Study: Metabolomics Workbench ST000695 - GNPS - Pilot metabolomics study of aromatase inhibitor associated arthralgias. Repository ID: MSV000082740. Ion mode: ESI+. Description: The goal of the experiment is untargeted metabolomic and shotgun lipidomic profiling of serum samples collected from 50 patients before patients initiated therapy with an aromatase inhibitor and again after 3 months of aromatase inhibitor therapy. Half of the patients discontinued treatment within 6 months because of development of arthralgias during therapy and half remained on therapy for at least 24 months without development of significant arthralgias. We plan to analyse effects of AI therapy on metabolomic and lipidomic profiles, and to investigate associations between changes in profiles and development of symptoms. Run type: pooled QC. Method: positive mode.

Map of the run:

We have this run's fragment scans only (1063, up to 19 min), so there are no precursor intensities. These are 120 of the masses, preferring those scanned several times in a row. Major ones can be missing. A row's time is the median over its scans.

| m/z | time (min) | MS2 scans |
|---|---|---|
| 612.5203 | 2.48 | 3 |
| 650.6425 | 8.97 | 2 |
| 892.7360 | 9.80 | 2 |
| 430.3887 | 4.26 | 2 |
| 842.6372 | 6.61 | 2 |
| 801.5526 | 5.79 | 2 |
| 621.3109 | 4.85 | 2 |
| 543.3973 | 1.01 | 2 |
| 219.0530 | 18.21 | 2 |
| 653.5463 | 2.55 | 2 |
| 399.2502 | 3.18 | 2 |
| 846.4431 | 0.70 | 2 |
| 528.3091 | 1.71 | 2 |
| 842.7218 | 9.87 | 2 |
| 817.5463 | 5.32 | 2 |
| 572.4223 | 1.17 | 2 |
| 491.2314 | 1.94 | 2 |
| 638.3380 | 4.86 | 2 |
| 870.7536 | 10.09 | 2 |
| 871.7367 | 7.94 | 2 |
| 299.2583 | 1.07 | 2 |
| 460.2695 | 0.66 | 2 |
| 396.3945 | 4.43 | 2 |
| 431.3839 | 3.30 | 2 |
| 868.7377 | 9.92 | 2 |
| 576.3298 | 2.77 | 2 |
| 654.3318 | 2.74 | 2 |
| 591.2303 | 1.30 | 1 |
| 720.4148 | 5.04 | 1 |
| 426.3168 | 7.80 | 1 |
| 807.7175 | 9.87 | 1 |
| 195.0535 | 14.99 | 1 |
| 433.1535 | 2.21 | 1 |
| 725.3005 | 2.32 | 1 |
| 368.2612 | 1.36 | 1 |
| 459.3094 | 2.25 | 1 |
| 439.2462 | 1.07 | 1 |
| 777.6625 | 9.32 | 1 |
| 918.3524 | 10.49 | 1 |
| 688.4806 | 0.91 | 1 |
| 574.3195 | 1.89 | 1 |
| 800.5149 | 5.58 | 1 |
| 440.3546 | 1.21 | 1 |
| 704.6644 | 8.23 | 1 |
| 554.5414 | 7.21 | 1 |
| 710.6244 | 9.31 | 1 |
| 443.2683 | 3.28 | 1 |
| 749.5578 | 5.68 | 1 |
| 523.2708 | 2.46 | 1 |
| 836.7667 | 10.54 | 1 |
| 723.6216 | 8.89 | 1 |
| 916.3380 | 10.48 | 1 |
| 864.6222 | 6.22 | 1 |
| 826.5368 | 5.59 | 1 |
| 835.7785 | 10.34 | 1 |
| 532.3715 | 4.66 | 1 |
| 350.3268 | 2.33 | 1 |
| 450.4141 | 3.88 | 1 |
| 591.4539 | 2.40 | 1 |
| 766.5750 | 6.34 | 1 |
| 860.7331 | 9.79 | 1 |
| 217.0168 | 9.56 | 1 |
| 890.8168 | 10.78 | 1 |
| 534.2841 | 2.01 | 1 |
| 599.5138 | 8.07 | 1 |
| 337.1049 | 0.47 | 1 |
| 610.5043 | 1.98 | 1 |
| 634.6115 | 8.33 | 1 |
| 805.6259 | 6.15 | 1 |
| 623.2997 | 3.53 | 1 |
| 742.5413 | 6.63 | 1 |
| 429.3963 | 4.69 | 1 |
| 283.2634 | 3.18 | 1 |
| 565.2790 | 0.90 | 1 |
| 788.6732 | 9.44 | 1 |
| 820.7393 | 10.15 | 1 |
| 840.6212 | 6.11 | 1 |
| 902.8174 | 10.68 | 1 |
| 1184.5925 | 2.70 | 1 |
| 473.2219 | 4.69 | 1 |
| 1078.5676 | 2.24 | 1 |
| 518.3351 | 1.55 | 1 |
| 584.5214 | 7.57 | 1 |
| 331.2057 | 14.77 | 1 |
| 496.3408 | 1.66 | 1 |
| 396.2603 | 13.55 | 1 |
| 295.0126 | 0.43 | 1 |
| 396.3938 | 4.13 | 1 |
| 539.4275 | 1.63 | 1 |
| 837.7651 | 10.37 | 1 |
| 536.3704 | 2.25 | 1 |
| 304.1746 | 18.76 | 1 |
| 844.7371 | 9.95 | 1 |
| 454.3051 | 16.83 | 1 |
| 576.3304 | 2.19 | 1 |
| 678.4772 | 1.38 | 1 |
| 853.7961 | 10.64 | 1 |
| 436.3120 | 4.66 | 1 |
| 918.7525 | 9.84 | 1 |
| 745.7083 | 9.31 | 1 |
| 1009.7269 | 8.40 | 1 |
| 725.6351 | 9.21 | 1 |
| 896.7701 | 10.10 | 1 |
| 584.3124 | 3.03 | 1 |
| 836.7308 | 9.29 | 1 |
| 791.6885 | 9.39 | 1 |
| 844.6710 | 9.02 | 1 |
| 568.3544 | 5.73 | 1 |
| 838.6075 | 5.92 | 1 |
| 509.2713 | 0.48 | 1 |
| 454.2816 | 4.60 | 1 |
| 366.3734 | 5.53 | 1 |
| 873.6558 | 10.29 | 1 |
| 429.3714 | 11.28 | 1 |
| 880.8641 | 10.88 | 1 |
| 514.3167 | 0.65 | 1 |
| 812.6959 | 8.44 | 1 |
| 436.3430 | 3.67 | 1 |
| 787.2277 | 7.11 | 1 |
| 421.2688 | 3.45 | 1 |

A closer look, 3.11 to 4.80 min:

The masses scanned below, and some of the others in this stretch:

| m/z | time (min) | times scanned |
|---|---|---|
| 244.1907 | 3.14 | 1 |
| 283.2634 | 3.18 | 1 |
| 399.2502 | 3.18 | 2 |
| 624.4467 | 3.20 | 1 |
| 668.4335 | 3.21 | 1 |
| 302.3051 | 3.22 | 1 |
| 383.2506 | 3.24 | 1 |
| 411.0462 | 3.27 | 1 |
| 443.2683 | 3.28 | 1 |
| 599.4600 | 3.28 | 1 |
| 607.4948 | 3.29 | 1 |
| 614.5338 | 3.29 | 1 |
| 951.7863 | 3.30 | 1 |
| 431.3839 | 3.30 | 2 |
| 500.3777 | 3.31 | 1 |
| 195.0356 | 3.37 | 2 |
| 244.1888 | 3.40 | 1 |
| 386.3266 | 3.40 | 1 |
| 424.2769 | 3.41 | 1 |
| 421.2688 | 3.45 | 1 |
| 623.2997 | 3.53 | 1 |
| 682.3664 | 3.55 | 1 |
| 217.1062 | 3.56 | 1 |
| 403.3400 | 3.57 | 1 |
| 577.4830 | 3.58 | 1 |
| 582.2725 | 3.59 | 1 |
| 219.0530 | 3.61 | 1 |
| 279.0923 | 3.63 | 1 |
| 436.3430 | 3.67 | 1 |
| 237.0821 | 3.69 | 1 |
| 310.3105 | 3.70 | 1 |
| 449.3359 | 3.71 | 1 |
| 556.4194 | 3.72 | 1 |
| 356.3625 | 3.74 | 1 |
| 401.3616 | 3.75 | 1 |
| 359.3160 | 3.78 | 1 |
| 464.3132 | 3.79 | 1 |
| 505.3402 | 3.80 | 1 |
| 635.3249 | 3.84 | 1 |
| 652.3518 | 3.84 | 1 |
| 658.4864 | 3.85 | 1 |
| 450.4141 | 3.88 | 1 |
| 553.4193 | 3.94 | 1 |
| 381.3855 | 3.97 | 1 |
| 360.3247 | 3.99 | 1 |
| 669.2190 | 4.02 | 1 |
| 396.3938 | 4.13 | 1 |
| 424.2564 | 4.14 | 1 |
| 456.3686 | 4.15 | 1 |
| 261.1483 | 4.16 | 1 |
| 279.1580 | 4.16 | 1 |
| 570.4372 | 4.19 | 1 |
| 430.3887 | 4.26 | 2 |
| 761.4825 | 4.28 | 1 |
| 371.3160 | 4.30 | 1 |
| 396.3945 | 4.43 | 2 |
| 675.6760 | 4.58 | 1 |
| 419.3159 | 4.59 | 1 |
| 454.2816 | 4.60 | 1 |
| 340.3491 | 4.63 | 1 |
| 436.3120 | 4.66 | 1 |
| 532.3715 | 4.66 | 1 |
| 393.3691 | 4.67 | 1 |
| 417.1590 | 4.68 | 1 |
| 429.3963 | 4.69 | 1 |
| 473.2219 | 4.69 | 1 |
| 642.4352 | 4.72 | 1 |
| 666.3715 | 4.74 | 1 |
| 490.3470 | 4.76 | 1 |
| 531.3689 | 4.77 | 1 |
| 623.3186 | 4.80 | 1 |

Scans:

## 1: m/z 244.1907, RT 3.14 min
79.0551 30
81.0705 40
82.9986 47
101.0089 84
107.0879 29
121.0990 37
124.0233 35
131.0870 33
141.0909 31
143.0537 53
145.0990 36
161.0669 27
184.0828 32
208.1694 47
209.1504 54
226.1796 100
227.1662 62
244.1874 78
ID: Mass differences fit H2O to 226.1796, 2 H2O to 208.1694. Low-mass fragments fit 81.0705 C6H9+.

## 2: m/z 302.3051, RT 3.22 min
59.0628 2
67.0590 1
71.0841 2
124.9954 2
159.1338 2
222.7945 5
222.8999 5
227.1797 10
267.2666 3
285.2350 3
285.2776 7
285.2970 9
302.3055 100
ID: Composition C18H40NO2+; not identified further.

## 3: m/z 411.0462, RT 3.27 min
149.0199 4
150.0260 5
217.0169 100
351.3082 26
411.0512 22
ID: Ranked ion formulas (unconfirmed): C16H15N2O9S+, score 0.09.

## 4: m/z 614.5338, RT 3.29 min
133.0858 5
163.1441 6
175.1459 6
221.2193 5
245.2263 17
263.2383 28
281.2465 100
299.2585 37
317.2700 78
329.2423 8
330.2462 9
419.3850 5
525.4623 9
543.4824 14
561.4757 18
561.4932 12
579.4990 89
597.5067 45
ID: Likely formula C36H68O6 ([M+NH4]+, ion C36H72NO6+).
Annotated peaks:
  597.5067 C36H69O6+ (loss of NH3)
  579.4990 C36H67O5+ (loss of H2O + NH3)
  317.2700 C18H37O4+
  299.2585 C18H35O3+
  281.2465 C18H33O2+
  263.2383 C18H31O+
  245.2263 C18H29+

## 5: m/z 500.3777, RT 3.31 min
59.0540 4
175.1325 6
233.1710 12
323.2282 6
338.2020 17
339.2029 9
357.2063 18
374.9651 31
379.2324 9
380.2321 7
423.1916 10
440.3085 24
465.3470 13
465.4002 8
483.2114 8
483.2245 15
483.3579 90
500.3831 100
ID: Ion formula probably C24H54NO9+. The call may need more than this one scan.

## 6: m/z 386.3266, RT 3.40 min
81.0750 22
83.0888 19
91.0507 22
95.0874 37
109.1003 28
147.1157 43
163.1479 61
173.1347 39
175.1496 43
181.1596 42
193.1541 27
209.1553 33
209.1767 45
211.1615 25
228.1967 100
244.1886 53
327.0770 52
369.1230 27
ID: Ion formula probably C22H44NO4+.

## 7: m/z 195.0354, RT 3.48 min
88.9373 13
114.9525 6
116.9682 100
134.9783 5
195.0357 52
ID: Reads as inorganic or metal-containing ion.

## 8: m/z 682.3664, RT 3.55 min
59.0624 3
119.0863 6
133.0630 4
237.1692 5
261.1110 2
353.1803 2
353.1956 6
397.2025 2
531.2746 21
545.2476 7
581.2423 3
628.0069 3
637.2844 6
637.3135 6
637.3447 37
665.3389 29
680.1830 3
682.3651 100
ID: Mass differences fit NH3 to 665.3389, CH3NO to 637.3447. Low-mass fragments fit 119.0863 C9H11+. Ranked ion formulas (unconfirmed): C37H52N3O9+, score 0.13.

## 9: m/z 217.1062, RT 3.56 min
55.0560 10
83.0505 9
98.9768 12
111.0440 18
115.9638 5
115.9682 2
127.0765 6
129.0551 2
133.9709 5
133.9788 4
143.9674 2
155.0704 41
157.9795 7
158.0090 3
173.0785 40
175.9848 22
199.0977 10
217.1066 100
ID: [M+H]+ of C10H16O5; best candidate, uncertain: Lactone G (AA-DEG), O=C1CCCCC(=O)OCCOCCO1.

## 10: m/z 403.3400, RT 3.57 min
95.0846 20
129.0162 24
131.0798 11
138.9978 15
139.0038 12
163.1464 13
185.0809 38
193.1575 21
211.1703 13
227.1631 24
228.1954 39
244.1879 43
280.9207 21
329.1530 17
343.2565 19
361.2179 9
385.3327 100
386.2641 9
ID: Composition C23H47O5+; not identified further. A better scan would help confirm this.

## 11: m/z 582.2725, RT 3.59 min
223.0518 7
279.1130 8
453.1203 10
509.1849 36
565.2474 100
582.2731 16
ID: Ion formula probably C29H46NO7P2+.
Annotated peaks:
  582.2731 C29H46NO7P2+ precursor
  565.2474 C29H43O7P2+ (loss of NH3)
  509.1849 C25H35O7P2+ (loss of C4H11N)
  453.1203 C21H27O7P2+
  223.0518 C11H12O3P+

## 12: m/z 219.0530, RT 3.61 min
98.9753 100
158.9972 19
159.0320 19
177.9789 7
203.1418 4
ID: Reads as metal adduct ion.

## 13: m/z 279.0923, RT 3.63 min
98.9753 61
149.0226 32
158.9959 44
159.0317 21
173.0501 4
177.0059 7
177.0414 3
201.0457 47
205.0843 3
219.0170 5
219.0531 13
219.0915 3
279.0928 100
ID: Composition C18H16OP+; not identified further. Some main peaks are unassigned, so the spectrum may be mixed.

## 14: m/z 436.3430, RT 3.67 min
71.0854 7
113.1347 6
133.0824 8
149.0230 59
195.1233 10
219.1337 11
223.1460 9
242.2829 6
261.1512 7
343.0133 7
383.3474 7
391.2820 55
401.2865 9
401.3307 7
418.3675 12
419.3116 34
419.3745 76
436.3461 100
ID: Low-mass fragments fit 71.0854 C5H11+.

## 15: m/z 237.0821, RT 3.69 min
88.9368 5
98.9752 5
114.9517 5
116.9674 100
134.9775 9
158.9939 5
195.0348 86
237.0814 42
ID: Reads as inorganic or metal-containing ion.

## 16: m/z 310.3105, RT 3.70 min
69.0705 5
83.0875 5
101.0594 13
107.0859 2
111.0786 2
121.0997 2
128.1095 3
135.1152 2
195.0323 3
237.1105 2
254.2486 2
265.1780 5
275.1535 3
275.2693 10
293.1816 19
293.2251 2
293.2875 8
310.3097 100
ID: Ion formula probably C20H40NO+.

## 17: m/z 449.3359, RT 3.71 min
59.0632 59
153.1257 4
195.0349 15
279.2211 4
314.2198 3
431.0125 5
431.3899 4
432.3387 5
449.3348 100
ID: Ion formula probably C26H45N2O4+. A better scan would help confirm this.

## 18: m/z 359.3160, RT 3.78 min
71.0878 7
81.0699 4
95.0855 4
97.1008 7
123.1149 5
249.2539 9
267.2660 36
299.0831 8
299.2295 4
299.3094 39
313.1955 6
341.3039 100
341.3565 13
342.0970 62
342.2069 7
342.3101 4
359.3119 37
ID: Composition C21H43O4+; not identified further. A better scan would help confirm this.

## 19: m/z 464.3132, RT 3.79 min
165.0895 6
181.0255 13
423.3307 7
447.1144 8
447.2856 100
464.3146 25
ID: Mass differences fit NH3 to 447.2856. Ranked ion formulas (unconfirmed): C25H42N3O5+, score 0.27; C28H43NNaO3+, score 0.09.

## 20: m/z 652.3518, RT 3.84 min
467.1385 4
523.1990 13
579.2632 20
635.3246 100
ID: Ion formula probably C34H56NO7P2+.
Annotated peaks:
  635.3246 C34H53O7P2+ (loss of NH3)
  579.2632 C30H45O7P2+ (loss of C4H11N)
  523.1990 C26H37O7P2+
  467.1385 C22H29O7P2+

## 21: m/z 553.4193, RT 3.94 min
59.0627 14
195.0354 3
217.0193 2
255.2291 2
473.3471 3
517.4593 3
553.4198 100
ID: Ion formula probably C31H57N2O6+. This ion alone may not settle the call.

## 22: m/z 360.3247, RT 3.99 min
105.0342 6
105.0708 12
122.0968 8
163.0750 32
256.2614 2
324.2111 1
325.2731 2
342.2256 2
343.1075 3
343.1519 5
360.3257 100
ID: Composition C24H42NO+; not identified further.

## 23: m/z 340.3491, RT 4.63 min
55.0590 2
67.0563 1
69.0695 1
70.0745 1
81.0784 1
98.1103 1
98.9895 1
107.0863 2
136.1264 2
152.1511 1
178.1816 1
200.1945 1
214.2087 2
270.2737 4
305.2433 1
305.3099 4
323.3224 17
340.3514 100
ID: Mass differences fit NH3 to 323.3224. Low-mass fragments fit 107.0863 C8H11+.

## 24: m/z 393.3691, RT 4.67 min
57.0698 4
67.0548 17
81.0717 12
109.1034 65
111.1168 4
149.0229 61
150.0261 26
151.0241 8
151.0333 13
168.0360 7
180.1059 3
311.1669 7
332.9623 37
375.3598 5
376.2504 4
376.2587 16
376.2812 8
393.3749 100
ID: Low-mass fragments fit 111.1168 C8H15+, 67.0548 C5H7+, 57.0698 C4H9+.

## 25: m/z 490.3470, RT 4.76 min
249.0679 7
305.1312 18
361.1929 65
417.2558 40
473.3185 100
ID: Ion formula probably C29H49NO3P+. Class: Benzene and substituted derivatives.
Annotated peaks:
  473.3185 C29H46O3P+ (loss of NH3)
  417.2558 C25H38O3P+ (loss of C4H11N)
  361.1929 C21H30O3P+
  305.1312 C17H22O3P+
  249.0679 C13H14O3P+

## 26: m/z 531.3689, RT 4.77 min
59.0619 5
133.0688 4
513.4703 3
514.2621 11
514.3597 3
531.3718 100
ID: Ion formula probably C31H52N2O3P+. This ion alone may not settle the call.

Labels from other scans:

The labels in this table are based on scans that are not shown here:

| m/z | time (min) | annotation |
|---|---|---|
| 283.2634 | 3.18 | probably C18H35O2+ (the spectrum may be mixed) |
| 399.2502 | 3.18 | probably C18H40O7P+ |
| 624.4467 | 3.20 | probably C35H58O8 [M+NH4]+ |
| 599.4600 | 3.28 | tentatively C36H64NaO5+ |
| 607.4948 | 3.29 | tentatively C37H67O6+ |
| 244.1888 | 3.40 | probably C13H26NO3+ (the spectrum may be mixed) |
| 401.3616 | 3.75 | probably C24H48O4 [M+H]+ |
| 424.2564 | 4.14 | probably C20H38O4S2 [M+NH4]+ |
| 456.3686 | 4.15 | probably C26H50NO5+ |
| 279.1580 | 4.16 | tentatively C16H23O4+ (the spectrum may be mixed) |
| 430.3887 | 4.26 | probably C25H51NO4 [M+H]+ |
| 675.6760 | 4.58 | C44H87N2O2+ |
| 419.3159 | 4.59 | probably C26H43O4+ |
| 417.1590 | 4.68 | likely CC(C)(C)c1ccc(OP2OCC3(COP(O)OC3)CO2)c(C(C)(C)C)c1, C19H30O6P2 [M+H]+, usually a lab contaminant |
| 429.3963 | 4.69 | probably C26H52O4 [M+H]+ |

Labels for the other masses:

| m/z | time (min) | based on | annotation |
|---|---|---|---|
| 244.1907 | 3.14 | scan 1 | unknown |
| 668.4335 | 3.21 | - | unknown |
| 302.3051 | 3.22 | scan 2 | probably C18H40NO2+ |
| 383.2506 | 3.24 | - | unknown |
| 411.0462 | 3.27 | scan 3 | unknown |
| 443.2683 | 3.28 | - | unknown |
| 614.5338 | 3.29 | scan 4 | probably C36H68O6 [M+NH4]+ |
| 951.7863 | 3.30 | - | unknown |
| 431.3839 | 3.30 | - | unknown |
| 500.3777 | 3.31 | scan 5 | tentatively C24H54NO9+ |
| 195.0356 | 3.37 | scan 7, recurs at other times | probably an inorganic or metal-containing ion (perhaps background, or a peak's tail) |
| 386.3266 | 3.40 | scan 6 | tentatively C22H44NO4+ |
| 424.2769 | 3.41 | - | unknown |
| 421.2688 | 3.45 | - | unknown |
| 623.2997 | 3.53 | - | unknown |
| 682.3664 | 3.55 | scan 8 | unknown |
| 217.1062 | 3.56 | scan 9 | tentatively Lactone G (AA-DEG), C10H16O5 [M+H]+, usually a lab contaminant |
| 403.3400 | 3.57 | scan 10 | probably C23H47O5+ |
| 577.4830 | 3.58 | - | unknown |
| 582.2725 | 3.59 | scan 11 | tentatively C29H46NO7P2+ |
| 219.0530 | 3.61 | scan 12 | probably a metal adduct ion |
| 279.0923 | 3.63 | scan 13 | probably C18H16OP+ (the spectrum may be mixed) |
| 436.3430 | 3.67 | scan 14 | unknown |
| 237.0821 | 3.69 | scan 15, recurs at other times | probably an inorganic or metal-containing ion (perhaps background, or a peak's tail) |
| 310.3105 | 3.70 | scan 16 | tentatively C20H40NO+ |
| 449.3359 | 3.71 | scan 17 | tentatively C26H45N2O4+ |
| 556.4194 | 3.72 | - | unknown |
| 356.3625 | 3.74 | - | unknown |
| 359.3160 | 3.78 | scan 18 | probably C21H43O4+ |
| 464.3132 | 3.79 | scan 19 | unknown |
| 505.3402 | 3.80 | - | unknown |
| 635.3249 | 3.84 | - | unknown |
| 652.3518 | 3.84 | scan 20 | tentatively C34H56NO7P2+ |
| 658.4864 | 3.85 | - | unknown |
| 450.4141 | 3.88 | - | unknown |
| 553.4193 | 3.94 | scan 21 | tentatively C31H57N2O6+ |
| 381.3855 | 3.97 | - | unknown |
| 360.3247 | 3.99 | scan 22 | probably C24H42NO+ |
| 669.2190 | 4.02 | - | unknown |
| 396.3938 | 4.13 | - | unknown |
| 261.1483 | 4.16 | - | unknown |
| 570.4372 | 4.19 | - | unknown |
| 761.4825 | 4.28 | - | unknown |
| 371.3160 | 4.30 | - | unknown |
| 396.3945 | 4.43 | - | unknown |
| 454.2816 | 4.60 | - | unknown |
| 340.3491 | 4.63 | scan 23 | unknown |
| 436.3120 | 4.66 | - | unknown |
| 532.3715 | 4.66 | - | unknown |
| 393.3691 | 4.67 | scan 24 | unknown |
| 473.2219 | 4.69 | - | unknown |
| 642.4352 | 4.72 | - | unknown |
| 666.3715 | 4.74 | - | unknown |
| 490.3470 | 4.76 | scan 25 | tentatively C29H49NO3P+ |
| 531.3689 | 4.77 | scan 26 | tentatively C31H52N2O3P+ |
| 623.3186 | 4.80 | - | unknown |